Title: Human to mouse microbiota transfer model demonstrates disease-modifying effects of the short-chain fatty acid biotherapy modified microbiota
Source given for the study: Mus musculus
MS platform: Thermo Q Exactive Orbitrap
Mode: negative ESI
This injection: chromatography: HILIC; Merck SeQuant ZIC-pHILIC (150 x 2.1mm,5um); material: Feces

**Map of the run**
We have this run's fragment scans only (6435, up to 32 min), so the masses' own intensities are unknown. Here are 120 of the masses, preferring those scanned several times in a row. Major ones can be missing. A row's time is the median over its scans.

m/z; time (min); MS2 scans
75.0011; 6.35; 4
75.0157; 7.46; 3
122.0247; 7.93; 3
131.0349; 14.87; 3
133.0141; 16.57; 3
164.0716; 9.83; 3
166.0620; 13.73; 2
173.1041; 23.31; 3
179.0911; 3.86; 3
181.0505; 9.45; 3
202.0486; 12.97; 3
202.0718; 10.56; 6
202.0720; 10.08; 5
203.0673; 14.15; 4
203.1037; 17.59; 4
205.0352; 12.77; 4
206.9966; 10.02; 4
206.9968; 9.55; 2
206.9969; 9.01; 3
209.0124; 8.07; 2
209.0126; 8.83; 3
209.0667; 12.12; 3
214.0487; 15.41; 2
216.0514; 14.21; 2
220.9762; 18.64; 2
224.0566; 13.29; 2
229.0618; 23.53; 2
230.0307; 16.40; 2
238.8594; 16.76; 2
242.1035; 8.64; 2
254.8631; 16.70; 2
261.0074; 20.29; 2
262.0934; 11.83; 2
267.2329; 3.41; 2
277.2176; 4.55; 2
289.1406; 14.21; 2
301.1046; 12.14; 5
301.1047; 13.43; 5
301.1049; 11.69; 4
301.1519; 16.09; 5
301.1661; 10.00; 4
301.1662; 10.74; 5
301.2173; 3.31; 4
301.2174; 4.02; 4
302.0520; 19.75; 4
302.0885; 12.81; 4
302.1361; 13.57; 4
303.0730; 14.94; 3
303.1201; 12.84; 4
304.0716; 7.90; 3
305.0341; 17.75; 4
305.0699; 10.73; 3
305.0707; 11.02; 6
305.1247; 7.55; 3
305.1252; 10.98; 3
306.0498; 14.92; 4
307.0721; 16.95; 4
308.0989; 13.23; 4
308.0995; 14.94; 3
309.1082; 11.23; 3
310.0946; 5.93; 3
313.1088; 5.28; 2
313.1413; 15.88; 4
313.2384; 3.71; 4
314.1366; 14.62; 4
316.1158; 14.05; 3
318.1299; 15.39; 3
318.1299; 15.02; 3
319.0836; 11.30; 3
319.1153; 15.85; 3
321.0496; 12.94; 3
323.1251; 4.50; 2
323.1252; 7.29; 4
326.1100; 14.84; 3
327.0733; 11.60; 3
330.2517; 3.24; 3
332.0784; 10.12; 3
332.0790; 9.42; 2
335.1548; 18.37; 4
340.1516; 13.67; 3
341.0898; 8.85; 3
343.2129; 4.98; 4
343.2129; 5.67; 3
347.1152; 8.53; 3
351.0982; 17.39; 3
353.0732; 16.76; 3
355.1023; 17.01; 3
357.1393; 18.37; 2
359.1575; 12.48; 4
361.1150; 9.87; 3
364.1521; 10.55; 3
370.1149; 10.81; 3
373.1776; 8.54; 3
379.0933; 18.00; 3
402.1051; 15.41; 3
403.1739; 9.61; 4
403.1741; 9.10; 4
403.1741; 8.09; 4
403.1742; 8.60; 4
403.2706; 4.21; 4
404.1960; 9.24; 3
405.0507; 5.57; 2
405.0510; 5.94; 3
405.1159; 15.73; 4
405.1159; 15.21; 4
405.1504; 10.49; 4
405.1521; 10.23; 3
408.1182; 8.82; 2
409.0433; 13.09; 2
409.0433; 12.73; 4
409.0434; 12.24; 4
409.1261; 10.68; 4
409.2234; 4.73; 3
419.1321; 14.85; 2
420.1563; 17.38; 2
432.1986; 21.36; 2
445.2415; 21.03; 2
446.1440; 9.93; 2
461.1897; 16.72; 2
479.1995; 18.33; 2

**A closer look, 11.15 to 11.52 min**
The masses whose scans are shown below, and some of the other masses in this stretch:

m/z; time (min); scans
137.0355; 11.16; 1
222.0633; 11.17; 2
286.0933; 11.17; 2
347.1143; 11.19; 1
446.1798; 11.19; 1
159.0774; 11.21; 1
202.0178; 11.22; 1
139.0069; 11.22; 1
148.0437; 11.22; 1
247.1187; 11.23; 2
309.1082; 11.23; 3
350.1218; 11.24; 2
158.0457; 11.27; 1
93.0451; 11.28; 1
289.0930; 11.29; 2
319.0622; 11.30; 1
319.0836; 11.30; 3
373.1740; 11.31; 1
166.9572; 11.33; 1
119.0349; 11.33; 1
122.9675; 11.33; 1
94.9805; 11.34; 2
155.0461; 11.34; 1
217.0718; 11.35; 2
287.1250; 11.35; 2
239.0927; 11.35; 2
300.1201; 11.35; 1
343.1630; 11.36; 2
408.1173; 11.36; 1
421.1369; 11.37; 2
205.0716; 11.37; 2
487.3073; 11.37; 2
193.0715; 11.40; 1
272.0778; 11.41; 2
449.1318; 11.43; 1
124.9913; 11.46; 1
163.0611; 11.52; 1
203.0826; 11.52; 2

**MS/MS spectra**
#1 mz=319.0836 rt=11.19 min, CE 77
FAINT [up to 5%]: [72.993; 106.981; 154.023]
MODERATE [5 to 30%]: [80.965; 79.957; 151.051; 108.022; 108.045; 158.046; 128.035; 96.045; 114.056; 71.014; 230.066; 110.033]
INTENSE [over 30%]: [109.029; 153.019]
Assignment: By mass alone: 128.035 C5H6NO3-, 114.056 C5H8NO2-, 109.029 C6H5O2-, 108.045 C6H6NO-, 96.045 C5H6NO-. The spectrum may be mixed.

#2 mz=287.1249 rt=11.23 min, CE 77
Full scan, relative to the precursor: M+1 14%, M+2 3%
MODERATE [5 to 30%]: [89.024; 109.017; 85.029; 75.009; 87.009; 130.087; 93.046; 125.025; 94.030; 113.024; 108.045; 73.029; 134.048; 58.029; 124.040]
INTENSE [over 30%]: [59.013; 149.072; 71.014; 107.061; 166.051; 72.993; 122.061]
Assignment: Assigned product ions: 149.072 C8H9N2O-, 59.013 C2H3O2-. Tentative composition C12H19N2O6-. (p = 0.84)

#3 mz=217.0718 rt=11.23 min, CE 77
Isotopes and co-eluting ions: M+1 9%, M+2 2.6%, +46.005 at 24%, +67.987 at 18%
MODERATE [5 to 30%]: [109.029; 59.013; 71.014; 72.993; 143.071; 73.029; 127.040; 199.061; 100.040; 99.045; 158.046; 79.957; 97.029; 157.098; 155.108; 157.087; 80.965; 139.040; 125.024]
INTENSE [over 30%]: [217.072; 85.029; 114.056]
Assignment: Assigned product ions: 143.071 C7H11O3-, 109.029 C6H5O2-, 85.029 C4H5O2-, 72.993 C2HO3-, 71.014 C3H3O2-, 59.013 C2H3O2-. Ion C9H13O6-, likely [M-H]- of C9H14O6; structure open. (p = 0.96)

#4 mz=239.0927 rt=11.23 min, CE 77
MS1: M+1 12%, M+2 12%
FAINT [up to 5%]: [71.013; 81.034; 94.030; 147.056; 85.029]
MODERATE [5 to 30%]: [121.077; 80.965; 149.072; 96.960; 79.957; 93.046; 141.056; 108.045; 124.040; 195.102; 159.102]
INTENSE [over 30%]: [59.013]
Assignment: Fragment formulas: 195.102 C11H15O3-, 141.056 C7H9O3-, 85.029 C4H5O2-, 81.034 C5H5O-, 71.013 C3H3O2-, 59.013 C2H3O2-. Tentative composition C12H15O5-. Much of the strong signal is not assigned to this ion.

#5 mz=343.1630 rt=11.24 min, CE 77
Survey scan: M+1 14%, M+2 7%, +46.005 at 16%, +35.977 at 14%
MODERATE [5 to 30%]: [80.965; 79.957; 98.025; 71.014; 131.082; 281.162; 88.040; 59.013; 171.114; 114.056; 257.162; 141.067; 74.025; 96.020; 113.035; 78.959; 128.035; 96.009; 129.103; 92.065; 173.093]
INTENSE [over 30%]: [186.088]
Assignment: Mass differences fit C3H2O3 to 257.162. By mass alone: 131.082 C5H11N2O2-, 98.025 C4H4NO2-, 88.040 C3H6NO2-, 71.014 C3H3O2-, 59.013 C2H3O2-.

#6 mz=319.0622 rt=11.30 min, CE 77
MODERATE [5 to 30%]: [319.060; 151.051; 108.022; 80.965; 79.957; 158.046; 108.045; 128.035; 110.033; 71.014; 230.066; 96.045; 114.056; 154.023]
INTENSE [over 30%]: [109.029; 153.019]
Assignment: By mass alone: 158.046 C6H8NO4-, 128.035 C5H6NO3-, 109.029 C6H5O2-, 108.045 C6H6NO-, 71.014 C3H3O2-. The spectrum may be mixed.

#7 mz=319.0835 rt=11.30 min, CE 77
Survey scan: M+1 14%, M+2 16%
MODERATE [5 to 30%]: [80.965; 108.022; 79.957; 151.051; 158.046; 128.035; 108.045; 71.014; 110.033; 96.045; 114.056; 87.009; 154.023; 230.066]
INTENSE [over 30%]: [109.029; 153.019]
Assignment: By mass alone: 128.035 C5H6NO3-, 109.029 C6H5O2-, 108.045 C6H6NO-, 96.045 C5H6NO-, 71.014 C3H3O2-.

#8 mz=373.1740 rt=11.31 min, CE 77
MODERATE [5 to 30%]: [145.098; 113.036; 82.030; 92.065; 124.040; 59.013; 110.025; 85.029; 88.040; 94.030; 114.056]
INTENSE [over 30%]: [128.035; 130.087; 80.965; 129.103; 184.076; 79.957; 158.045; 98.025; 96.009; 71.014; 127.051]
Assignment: By mass alone: 130.087 C6H12NO2-, 129.103 C6H13N2O-, 128.035 C5H6NO3-, 98.025 C4H4NO2-, 96.009 C4H2NO2-. The spectrum may be mixed.

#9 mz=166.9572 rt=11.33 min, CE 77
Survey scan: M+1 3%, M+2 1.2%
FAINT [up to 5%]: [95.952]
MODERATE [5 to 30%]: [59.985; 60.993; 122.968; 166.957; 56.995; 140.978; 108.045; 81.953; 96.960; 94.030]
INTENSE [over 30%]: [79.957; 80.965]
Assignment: Likely inorganic or metal-containing ion. (p = 0.80)

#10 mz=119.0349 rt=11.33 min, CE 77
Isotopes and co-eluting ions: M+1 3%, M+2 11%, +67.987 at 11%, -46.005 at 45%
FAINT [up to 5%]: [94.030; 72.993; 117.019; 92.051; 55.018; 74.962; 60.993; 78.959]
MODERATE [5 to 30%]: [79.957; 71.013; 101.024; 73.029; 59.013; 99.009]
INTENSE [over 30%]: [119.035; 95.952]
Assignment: Fragment formulas: 101.024 C4H5O3-, 71.013 C3H3O2-. Ion formula C4H7O4-; adduct and structure open.

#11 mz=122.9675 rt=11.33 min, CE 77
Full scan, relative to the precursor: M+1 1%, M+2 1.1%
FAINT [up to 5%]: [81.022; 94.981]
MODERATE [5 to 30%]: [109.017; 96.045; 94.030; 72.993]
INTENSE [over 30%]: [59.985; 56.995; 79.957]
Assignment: Unknown.

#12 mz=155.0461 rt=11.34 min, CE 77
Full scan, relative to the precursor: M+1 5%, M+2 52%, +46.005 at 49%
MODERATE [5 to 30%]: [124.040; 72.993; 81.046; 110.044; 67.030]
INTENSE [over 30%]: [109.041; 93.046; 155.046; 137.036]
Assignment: Fragment formulas: 137.036 C6H5N2O2-, 109.041 C5H5N2O-, 93.046 C5H5N2-. Ion formula C6H7N2O3-; adduct and structure open. (p = 1.00)

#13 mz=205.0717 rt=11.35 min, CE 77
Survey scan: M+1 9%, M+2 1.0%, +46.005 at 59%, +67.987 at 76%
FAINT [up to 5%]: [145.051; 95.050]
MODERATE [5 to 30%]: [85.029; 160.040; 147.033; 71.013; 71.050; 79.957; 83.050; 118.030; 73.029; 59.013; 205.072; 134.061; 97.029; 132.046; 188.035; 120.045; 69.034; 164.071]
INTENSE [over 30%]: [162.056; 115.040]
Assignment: Assigned ions: 115.040 C5H7O3-, 85.029 C4H5O2-, 83.050 C5H7O-, 73.029 C3H5O2-, 71.050 C4H7O-, 71.013 C3H3O2-. Ion C8H13O6-, likely [M-H]- of C8H14O6; structure open. Much of the strong signal is not assigned to this ion.

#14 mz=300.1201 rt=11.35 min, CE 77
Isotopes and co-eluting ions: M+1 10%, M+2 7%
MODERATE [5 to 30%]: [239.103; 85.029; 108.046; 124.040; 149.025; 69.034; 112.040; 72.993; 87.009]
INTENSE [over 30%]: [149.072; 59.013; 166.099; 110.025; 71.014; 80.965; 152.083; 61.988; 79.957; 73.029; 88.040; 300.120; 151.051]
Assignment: Tentative composition C12H18N3O6-. (p = 0.73)

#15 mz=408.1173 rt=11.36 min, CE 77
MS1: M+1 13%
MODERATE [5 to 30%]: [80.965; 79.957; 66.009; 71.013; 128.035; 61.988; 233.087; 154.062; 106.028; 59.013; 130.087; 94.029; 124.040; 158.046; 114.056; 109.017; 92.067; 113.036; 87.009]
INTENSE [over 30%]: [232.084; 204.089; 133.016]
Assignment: By mass alone: 154.062 C6H8N3O2-, 130.087 C6H12NO2-, 128.035 C5H6NO3-, 71.013 C3H3O2-, 59.013 C2H3O2-.

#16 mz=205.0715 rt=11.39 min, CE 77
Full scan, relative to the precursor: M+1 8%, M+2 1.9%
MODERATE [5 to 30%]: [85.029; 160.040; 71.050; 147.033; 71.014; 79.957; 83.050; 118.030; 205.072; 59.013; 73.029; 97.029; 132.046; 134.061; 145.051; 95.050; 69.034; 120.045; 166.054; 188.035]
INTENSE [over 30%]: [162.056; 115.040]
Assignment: Assigned ions: 115.040 C5H7O3-, 85.029 C4H5O2-. Ion C8H13O6-, likely [M-H]- of C8H14O6; structure open. Much of the strong signal is not assigned to this ion.

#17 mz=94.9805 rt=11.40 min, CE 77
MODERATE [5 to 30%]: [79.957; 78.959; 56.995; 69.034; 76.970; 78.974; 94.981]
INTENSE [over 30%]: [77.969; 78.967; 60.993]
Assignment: Likely inorganic or metal-containing ion. (p = 0.80)

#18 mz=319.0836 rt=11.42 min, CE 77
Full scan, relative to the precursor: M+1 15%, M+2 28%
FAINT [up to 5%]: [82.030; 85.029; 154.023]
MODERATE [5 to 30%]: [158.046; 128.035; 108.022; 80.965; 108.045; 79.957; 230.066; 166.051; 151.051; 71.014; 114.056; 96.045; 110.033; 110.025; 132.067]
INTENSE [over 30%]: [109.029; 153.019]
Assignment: By mass alone: 128.035 C5H6NO3-, 114.056 C5H8NO2-, 109.029 C6H5O2-, 108.045 C6H6NO-, 71.014 C3H3O2-.

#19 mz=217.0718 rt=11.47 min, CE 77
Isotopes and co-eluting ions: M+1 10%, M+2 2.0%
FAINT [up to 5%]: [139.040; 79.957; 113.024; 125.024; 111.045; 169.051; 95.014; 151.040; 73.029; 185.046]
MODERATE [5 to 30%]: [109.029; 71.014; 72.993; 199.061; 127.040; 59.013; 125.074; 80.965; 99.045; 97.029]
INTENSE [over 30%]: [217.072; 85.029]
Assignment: Fragments: 109.029 C6H5O2-, 85.029 C4H5O2-, 72.993 C2HO3-, 71.014 C3H3O2-. Ion C9H13O6-, likely [M-H]- of C9H14O6; structure open. (p = 0.96)

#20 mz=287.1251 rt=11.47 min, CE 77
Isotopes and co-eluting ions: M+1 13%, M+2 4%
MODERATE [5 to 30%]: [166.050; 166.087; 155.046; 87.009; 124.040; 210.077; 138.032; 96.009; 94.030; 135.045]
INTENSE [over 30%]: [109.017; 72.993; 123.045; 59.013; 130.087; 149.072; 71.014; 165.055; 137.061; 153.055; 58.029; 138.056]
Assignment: Assigned product ions: 130.087 C6H12NO2-, 123.045 C7H7O2-, 72.993 C2HO3-, 59.013 C2H3O2-. Tentative composition C12H19N2O6-. (p = 0.52)

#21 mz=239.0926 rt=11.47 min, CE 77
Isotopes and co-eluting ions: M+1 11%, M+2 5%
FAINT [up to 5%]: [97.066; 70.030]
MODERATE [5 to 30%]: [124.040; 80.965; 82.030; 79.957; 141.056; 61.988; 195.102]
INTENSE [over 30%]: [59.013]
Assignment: Fragment formulas: 195.102 C11H15O3-, 141.056 C7H9O3-, 97.066 C6H9O-, 59.013 C2H3O2-. Tentative composition C12H15O5-. (p = 0.77)

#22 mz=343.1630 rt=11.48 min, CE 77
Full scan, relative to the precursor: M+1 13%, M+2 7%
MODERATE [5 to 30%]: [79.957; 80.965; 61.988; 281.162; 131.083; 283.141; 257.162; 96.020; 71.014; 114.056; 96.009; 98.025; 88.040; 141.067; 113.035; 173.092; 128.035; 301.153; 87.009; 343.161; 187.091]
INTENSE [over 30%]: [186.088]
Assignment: Mass differences fit C2H2O to 301.153, C2H4O2 to 283.141, C3H2O3 to 257.162. By mass alone: 131.083 C5H11N2O2-, 114.056 C5H8NO2-, 96.020 C3H2N3O-, 96.009 C4H2NO2-, 71.014 C3H3O2-.

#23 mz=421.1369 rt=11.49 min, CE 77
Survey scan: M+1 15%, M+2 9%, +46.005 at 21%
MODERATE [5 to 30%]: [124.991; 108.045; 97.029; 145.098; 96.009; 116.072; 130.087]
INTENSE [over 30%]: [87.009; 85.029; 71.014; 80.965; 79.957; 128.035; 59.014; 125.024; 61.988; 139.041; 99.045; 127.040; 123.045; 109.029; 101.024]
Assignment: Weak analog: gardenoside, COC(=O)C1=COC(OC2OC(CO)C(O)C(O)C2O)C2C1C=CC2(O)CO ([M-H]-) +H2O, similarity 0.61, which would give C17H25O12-. Formula candidates: C19H25N4O3S2-, score 0.53. Under C19H25N4O3S2-: assigned product ions: 87.009 C3H3O3-, 85.029 C4H5O2-, 80.965 HO3S-, 71.014 C3H3O2-.

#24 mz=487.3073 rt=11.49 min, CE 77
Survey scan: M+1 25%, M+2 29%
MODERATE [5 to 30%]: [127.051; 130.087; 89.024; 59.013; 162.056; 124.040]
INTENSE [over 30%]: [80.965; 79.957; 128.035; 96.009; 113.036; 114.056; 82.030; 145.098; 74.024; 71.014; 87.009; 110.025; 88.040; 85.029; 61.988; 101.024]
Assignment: By mass alone: 128.035 C5H6NO3-, 114.056 C5H8NO2-, 113.036 C4H5N2O2-, 96.009 C4H2NO2-, 82.030 C4H4NO-.

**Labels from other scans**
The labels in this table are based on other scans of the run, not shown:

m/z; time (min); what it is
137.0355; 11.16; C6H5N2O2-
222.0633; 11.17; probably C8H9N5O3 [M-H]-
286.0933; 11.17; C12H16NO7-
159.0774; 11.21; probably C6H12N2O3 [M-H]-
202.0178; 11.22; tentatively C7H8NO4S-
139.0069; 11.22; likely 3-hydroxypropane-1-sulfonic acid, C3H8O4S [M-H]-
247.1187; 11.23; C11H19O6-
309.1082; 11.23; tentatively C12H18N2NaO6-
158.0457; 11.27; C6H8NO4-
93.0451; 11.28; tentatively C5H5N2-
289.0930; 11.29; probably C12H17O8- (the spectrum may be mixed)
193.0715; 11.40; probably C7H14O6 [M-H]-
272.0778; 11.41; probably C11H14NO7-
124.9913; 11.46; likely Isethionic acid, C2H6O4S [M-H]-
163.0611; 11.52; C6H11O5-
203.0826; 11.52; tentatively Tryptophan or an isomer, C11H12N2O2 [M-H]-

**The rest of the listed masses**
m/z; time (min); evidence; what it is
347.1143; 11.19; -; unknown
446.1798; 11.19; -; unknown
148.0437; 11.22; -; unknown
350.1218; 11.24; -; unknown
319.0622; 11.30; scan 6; unknown
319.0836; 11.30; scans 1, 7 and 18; unknown
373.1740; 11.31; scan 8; unknown
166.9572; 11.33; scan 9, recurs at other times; probably an inorganic or metal-containing ion (perhaps background, or a peak's tail)
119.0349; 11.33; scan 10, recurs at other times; probably C4H7O4- (perhaps background, or a peak's tail)
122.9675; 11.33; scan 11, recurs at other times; unknown (perhaps background, or a peak's tail)
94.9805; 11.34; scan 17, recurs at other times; probably an inorganic or metal-containing ion (perhaps background, or a peak's tail)
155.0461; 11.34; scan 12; C6H7N2O3-
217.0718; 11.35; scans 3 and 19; probably C9H14O6 [M-H]-
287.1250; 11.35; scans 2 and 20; tentatively C12H19N2O6-
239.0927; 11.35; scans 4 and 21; tentatively C12H15O5- (the spectrum may be mixed)
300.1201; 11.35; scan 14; tentatively C12H18N3O6-
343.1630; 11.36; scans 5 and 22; unknown
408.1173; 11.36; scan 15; unknown
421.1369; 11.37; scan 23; unknown
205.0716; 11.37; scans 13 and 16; probably C8H14O6 [M-H]- (the spectrum may be mixed)
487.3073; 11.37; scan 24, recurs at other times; unknown (perhaps background, or a peak's tail)
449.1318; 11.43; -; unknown